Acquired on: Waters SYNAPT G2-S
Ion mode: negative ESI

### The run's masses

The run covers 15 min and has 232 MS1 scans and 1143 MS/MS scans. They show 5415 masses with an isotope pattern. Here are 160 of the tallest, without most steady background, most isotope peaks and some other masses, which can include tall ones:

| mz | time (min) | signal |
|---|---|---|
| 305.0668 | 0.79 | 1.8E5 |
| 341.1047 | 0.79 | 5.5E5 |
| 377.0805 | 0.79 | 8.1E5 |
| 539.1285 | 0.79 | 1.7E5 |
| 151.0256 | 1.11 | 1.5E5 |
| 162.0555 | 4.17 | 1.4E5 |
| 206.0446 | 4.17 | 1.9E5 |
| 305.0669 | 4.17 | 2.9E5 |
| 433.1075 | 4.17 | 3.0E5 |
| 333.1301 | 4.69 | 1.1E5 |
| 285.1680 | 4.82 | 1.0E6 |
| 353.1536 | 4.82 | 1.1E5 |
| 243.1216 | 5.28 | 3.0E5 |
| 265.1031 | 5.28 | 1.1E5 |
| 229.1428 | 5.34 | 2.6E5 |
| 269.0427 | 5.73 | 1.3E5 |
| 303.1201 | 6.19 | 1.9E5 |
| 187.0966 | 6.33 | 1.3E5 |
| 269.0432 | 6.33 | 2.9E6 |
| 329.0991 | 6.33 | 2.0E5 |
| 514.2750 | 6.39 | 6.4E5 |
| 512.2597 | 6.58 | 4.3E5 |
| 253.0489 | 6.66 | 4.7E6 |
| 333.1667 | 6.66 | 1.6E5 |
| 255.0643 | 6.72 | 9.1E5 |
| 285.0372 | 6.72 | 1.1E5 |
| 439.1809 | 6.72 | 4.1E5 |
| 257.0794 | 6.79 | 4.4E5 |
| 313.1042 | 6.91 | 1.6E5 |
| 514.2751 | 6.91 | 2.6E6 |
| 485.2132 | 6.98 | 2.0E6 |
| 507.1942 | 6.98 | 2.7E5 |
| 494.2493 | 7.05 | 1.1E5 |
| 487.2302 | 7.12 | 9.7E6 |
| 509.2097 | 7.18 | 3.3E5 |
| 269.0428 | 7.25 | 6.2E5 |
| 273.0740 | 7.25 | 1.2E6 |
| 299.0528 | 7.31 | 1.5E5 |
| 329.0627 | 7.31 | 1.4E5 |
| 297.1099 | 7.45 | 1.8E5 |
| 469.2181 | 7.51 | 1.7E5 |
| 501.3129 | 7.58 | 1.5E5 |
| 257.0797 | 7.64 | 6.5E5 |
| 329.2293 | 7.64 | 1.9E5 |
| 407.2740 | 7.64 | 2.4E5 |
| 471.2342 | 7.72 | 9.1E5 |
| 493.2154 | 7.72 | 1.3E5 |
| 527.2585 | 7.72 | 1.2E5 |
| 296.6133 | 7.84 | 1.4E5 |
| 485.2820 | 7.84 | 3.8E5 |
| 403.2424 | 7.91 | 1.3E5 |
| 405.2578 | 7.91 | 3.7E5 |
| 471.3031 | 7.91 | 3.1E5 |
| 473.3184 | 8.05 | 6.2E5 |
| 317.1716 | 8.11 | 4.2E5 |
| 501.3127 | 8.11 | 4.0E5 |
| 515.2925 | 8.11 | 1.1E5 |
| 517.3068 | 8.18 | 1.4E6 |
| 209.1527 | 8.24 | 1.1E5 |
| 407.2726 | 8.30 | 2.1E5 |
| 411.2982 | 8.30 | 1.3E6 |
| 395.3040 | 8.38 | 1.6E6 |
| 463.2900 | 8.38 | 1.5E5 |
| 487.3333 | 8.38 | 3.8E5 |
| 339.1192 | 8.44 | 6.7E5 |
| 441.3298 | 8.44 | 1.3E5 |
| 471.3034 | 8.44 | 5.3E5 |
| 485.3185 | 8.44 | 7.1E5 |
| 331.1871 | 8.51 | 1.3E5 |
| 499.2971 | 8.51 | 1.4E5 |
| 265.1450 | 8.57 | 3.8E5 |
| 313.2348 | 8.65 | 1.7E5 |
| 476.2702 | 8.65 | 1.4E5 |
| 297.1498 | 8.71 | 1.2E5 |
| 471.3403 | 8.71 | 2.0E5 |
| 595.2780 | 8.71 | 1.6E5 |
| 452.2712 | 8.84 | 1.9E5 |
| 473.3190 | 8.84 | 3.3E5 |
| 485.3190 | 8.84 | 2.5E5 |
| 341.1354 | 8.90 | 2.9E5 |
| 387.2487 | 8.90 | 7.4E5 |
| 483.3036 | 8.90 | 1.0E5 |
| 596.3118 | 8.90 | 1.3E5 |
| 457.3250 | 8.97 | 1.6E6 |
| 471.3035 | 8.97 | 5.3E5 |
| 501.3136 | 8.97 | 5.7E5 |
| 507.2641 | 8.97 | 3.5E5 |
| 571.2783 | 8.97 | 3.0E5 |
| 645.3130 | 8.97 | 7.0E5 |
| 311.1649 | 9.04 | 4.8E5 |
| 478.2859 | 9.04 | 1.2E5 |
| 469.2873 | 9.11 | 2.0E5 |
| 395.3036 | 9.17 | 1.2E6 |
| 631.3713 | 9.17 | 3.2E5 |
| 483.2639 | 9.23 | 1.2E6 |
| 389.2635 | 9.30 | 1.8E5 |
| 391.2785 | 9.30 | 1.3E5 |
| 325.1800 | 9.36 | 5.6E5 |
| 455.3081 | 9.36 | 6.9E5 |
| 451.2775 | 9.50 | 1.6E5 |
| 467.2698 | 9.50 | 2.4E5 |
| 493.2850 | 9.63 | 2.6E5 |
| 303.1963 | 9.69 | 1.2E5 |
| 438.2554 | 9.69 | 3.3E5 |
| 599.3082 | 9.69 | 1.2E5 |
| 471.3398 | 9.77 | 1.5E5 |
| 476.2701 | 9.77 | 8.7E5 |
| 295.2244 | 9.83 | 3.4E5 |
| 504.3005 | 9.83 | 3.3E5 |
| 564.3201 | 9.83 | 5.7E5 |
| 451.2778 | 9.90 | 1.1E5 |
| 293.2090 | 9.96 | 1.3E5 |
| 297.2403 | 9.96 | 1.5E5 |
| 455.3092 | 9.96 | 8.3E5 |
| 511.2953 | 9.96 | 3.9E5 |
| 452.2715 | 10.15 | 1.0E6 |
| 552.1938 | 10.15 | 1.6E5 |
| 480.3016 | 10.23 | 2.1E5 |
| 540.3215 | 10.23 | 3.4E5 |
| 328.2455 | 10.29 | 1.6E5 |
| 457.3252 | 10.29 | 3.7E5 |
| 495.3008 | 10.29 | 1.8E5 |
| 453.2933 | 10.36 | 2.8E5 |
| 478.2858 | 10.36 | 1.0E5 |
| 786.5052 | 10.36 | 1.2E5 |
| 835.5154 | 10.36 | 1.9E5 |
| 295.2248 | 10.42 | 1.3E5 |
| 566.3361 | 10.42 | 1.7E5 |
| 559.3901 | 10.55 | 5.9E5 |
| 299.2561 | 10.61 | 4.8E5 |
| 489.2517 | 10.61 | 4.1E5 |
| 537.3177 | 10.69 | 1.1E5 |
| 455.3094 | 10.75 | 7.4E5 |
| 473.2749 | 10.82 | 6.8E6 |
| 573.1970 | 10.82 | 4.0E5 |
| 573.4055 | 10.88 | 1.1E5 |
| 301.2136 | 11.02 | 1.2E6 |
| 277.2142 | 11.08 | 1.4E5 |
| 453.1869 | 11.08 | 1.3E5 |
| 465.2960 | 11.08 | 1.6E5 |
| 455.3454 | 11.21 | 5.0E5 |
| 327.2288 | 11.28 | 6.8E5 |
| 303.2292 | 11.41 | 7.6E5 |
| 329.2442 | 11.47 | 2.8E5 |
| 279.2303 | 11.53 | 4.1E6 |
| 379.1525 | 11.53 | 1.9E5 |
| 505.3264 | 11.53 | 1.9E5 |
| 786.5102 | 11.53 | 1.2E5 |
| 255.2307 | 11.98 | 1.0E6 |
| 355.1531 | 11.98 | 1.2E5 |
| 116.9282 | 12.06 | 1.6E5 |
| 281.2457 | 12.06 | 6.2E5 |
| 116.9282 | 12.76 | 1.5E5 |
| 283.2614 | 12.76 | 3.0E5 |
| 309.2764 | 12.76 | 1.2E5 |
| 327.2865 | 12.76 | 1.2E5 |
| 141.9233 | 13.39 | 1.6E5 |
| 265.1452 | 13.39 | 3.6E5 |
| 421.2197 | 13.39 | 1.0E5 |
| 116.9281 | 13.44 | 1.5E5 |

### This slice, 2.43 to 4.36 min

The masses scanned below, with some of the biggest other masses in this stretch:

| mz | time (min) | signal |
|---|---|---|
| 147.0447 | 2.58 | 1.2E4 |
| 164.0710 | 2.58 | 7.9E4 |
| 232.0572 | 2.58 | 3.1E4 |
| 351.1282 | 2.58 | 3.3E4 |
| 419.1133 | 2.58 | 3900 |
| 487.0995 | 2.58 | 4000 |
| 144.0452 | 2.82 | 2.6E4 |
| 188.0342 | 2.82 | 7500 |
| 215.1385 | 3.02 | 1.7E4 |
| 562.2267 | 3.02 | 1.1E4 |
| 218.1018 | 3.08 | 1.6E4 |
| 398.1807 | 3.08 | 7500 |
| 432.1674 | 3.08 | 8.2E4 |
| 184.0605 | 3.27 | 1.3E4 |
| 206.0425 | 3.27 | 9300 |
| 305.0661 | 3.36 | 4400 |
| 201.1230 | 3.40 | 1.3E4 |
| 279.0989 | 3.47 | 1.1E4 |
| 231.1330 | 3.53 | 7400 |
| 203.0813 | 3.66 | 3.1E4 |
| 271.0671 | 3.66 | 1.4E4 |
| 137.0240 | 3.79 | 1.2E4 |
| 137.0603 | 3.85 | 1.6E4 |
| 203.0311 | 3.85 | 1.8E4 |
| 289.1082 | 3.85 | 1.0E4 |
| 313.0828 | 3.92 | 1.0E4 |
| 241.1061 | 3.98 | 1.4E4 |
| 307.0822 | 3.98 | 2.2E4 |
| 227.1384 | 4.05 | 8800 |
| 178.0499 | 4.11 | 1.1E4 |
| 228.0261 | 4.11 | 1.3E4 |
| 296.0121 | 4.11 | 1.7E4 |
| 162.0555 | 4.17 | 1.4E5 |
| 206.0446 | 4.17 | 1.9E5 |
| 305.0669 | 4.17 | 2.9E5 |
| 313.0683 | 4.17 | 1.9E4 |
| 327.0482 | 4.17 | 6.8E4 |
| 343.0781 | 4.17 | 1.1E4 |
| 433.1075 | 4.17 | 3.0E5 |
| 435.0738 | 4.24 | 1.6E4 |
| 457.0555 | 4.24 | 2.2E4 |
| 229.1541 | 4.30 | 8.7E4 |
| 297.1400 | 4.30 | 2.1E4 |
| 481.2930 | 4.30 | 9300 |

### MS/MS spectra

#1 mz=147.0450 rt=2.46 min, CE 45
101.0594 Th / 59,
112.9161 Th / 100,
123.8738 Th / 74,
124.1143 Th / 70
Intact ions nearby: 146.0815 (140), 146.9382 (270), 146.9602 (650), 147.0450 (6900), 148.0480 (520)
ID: Tentative composition C9H7O2-. Much of the strong signal is not assigned to this ion.

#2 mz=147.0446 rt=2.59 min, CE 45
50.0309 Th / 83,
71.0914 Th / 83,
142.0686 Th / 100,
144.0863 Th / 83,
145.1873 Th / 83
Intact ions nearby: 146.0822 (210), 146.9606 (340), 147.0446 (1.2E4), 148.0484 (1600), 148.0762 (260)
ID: Tentative composition C9H7O2-. Much of the strong signal is not assigned to this ion.

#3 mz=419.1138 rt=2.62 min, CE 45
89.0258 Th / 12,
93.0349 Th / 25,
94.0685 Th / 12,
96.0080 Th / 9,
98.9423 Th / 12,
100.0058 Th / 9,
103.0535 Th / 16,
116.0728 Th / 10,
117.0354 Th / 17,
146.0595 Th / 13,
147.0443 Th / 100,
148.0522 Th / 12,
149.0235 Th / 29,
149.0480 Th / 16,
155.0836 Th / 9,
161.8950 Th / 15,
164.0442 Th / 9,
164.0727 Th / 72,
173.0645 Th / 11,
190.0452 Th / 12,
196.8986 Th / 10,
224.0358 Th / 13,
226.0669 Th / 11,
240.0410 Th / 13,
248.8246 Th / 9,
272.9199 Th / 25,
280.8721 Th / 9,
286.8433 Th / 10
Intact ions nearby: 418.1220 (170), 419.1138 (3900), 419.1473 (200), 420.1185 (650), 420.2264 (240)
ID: Low-mass fragments fit 116.0728 C5H10NO2-. Formula: undetermined. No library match.

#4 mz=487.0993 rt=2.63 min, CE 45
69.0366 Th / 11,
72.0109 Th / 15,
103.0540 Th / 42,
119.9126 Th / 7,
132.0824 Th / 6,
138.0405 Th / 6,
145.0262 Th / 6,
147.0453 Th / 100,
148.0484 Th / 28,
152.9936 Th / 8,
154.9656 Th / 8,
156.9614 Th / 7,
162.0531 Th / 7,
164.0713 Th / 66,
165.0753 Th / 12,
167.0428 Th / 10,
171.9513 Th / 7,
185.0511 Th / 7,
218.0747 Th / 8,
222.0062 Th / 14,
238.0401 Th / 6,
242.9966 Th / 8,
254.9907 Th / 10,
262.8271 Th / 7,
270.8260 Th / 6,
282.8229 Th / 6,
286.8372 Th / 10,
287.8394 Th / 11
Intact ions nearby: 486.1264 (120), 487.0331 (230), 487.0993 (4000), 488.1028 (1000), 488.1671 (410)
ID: Low-mass fragments fit 132.0824 C9H10N-. Tentative formulas, best first: C14H25N4O11P2- 0.27; C19H23N2O11S- 0.11. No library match.

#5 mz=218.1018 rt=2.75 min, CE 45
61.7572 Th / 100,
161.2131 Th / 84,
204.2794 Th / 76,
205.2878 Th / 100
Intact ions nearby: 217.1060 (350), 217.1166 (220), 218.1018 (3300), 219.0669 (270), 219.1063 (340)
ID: Tentative composition C9H16NO5-. This ion alone may not settle the call. Much of the strong signal is not assigned to this ion.

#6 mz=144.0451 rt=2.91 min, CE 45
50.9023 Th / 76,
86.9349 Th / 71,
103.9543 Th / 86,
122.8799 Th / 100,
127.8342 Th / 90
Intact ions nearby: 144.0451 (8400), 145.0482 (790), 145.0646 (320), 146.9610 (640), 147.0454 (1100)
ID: Tentative composition C9H6NO-. Much of the strong signal is not assigned to this ion.

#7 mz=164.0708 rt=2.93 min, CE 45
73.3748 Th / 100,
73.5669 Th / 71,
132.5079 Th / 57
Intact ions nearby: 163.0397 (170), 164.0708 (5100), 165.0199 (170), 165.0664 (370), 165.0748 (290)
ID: Tentative composition C9H10NO2-. This ion alone may not settle the call. Much of the strong signal is not assigned to this ion.

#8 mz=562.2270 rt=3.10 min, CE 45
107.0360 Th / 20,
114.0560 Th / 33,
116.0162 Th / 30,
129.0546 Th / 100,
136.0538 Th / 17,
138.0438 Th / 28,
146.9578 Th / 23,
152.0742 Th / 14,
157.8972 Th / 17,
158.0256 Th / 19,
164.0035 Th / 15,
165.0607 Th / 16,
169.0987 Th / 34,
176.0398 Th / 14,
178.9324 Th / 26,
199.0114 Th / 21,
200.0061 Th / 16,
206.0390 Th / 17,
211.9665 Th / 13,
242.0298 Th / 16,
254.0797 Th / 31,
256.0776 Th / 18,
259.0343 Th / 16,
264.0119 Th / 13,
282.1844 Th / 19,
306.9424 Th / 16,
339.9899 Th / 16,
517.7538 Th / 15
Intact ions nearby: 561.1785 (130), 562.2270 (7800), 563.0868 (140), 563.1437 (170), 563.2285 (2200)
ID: Formula: undetermined. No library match.

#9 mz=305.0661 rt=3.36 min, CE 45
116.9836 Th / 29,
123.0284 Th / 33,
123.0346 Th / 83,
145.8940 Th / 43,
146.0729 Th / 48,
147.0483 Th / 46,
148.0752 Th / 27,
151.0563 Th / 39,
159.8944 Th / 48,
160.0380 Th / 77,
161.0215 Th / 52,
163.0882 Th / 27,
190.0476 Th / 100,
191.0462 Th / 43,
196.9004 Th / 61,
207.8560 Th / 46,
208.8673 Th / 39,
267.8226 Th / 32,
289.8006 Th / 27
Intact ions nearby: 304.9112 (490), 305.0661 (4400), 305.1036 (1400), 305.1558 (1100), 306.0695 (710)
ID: Tentative composition C15H13O7-. This scan alone may not settle the call. Much of the strong signal is not assigned to this ion.

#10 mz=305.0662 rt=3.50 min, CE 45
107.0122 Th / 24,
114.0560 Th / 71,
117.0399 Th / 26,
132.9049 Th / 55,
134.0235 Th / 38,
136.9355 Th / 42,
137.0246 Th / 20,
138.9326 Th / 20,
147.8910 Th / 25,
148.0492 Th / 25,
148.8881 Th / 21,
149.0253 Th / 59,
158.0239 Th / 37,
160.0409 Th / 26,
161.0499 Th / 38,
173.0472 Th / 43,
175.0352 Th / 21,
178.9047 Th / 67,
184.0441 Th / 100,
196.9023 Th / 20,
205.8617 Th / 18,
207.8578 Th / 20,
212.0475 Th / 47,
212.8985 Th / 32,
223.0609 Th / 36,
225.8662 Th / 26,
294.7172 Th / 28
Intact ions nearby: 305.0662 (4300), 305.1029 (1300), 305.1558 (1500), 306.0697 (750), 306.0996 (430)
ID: Tentative composition C15H13O7-. Much of the strong signal is not assigned to this ion.

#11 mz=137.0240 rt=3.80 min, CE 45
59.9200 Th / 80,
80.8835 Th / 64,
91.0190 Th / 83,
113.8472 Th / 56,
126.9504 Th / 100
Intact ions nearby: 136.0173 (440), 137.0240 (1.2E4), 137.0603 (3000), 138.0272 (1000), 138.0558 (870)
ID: Tentative composition C7H5O3-. Much of the strong signal is not assigned to this ion.

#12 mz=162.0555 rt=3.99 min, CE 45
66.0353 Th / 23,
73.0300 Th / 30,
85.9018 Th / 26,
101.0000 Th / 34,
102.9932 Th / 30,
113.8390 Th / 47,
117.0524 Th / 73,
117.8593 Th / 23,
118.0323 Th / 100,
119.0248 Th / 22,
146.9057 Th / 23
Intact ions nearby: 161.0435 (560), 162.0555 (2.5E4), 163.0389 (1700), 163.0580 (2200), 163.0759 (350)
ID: Tentative composition C9H8NO2-. This scan alone may not settle the call. Much of the strong signal is not assigned to this ion.

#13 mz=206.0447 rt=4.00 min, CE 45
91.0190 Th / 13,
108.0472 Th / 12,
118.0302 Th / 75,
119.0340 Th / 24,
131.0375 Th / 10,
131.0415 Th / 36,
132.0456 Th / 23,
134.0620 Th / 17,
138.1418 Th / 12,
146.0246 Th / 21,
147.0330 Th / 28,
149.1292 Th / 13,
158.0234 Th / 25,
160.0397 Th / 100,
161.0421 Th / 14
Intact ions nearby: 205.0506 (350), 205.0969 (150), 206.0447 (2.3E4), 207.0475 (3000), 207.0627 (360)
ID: Tentative composition C10H8NO4-. (p = 0.64).
Peak formulas, by exact mass: 160.0397 = C9H6NO2- loss of CH2O2 | 134.0620 = C8H8NO- loss of C2O3 | 132.0456 = C8H6NO- loss of C2H2O3 | 118.0302 = C7H4NO- loss of C3H4O3

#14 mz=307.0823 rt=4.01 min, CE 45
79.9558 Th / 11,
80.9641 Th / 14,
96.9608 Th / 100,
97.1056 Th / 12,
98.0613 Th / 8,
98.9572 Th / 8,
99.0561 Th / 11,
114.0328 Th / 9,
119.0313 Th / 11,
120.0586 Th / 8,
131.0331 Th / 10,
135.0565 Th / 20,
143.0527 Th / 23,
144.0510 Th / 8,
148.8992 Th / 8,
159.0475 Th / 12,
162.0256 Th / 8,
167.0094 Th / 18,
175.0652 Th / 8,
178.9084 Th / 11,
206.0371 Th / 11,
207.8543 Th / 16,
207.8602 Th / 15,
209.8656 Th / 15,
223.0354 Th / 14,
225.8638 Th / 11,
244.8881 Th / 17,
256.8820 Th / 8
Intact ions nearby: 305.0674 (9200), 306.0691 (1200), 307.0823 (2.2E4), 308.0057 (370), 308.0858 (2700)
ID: Tentative composition C15H15O7-. The call may need more than this one scan. Much of the strong signal is not assigned to this ion.

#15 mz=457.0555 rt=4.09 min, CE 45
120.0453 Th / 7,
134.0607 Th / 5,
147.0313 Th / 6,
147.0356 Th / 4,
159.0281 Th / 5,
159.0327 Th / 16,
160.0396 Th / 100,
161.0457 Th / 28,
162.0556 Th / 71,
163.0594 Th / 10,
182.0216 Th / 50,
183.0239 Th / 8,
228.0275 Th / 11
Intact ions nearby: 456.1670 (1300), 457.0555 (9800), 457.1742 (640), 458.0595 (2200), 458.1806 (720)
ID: Tentative formulas, best first: C12H19N4O11P2- 0.24. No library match.

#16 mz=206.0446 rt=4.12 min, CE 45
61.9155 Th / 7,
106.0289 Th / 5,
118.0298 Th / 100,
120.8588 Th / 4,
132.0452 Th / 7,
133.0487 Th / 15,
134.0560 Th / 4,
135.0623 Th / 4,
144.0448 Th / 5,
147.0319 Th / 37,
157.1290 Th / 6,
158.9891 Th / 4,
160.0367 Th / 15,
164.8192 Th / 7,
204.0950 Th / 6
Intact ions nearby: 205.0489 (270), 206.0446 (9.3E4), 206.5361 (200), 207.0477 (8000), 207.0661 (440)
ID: Tentative composition C10H8NO4-. The call may need more than this one scan. (p = 0.65).
Peak formulas, by exact mass: 144.0448 = C9H6NO- loss of CH2O3 | 132.0452 = C8H6NO- loss of C2H2O3 | 118.0298 = C7H4NO- loss of C3H4O3 | 106.0289 = C6H4NO- loss of C4H4O3

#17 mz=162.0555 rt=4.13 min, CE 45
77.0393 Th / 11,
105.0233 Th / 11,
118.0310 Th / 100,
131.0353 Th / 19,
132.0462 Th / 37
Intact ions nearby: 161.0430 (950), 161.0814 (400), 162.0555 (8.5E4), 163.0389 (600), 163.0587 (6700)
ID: Tentative composition C9H8NO2-. (p = 0.71).
Peak formulas, by exact mass: 132.0462 = C8H6NO- loss of CH2O | 118.0310 = C7H4NO- loss of C2H4O | 77.0393 = C6H5- loss of C3H3NO2

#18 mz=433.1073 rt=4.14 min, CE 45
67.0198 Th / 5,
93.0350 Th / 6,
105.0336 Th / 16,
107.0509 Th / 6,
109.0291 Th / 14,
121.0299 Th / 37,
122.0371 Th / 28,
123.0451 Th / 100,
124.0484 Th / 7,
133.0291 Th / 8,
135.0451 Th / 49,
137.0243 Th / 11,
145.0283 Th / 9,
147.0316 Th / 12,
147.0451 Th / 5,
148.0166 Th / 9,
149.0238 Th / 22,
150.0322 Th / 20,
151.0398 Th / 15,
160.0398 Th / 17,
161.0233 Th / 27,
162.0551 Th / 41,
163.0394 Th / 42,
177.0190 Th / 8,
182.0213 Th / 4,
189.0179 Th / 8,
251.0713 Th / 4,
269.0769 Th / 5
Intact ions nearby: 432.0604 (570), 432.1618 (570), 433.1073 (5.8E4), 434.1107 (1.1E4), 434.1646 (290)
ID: Tentative formulas, best first: C16H21N2O12- 0.27. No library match.

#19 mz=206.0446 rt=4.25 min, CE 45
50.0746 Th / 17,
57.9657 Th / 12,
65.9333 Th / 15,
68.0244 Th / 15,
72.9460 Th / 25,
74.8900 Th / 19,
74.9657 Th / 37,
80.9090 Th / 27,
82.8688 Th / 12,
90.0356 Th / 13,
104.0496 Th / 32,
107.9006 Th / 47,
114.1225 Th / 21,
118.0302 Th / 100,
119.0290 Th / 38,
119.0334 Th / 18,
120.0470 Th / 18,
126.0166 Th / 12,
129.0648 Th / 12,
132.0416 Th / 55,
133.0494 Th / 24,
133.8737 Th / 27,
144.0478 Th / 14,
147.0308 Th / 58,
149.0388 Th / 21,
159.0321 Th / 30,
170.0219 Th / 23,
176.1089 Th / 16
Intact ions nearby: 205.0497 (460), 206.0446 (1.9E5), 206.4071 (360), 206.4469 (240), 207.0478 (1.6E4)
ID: Tentative composition C10H8NO4-. The call may need more than this one scan. Much of the strong signal is not assigned to this ion.

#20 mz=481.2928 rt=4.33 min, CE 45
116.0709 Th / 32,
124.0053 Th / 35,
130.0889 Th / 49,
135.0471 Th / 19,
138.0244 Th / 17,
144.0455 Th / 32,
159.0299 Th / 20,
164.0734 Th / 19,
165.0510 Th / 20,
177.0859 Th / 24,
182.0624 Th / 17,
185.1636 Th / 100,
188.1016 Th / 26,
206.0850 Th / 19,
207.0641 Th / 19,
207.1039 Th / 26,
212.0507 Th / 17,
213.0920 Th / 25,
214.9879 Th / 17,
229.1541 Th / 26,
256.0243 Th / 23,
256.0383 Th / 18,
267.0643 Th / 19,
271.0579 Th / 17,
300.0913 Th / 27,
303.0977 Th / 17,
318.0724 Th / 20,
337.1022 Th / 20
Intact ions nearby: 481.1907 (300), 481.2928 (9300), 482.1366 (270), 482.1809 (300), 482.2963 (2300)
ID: Low-mass fragments fit 130.0889 C6H12NO2-, 116.0709 C5H10NO2-. Formula: undetermined. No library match.

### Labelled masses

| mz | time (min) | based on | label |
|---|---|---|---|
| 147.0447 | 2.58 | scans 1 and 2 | tentatively C9H7O2- (the spectrum may be mixed) |
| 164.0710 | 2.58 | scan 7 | tentatively C9H10NO2- (the spectrum may be mixed) |
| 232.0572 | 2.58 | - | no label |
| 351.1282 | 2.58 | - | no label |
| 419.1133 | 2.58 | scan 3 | no label |
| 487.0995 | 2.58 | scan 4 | no label |
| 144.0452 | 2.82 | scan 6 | tentatively C9H6NO- (the spectrum may be mixed) |
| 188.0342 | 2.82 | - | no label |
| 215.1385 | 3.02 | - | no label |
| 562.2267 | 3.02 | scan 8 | no label |
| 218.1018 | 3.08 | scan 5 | tentatively C9H16NO5- (the spectrum may be mixed) |
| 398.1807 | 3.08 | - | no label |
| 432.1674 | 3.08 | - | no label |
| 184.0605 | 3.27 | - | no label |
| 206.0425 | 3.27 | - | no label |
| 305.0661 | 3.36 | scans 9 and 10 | tentatively C15H13O7- (the spectrum may be mixed) |
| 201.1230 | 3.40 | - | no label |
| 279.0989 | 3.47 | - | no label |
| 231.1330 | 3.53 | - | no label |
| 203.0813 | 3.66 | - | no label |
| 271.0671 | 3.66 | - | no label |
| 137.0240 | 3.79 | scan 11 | tentatively C7H5O3- (the spectrum may be mixed) |
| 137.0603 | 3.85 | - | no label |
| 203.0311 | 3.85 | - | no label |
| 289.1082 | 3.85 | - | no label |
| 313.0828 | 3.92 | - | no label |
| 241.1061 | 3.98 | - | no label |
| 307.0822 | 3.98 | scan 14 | tentatively C15H15O7- (the spectrum may be mixed) |
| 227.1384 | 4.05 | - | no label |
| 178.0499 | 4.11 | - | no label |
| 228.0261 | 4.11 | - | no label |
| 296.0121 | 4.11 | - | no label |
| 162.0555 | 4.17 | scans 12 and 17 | tentatively C9H8NO2- (the spectrum may be mixed) |
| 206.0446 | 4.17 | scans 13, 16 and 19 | tentatively C10H8NO4- |
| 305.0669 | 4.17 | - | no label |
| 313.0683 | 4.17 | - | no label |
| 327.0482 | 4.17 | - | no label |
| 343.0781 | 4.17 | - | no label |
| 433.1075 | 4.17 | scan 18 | no label |
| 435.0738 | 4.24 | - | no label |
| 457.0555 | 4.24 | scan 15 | no label |
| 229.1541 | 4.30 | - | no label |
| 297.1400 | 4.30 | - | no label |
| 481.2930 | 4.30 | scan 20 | no label |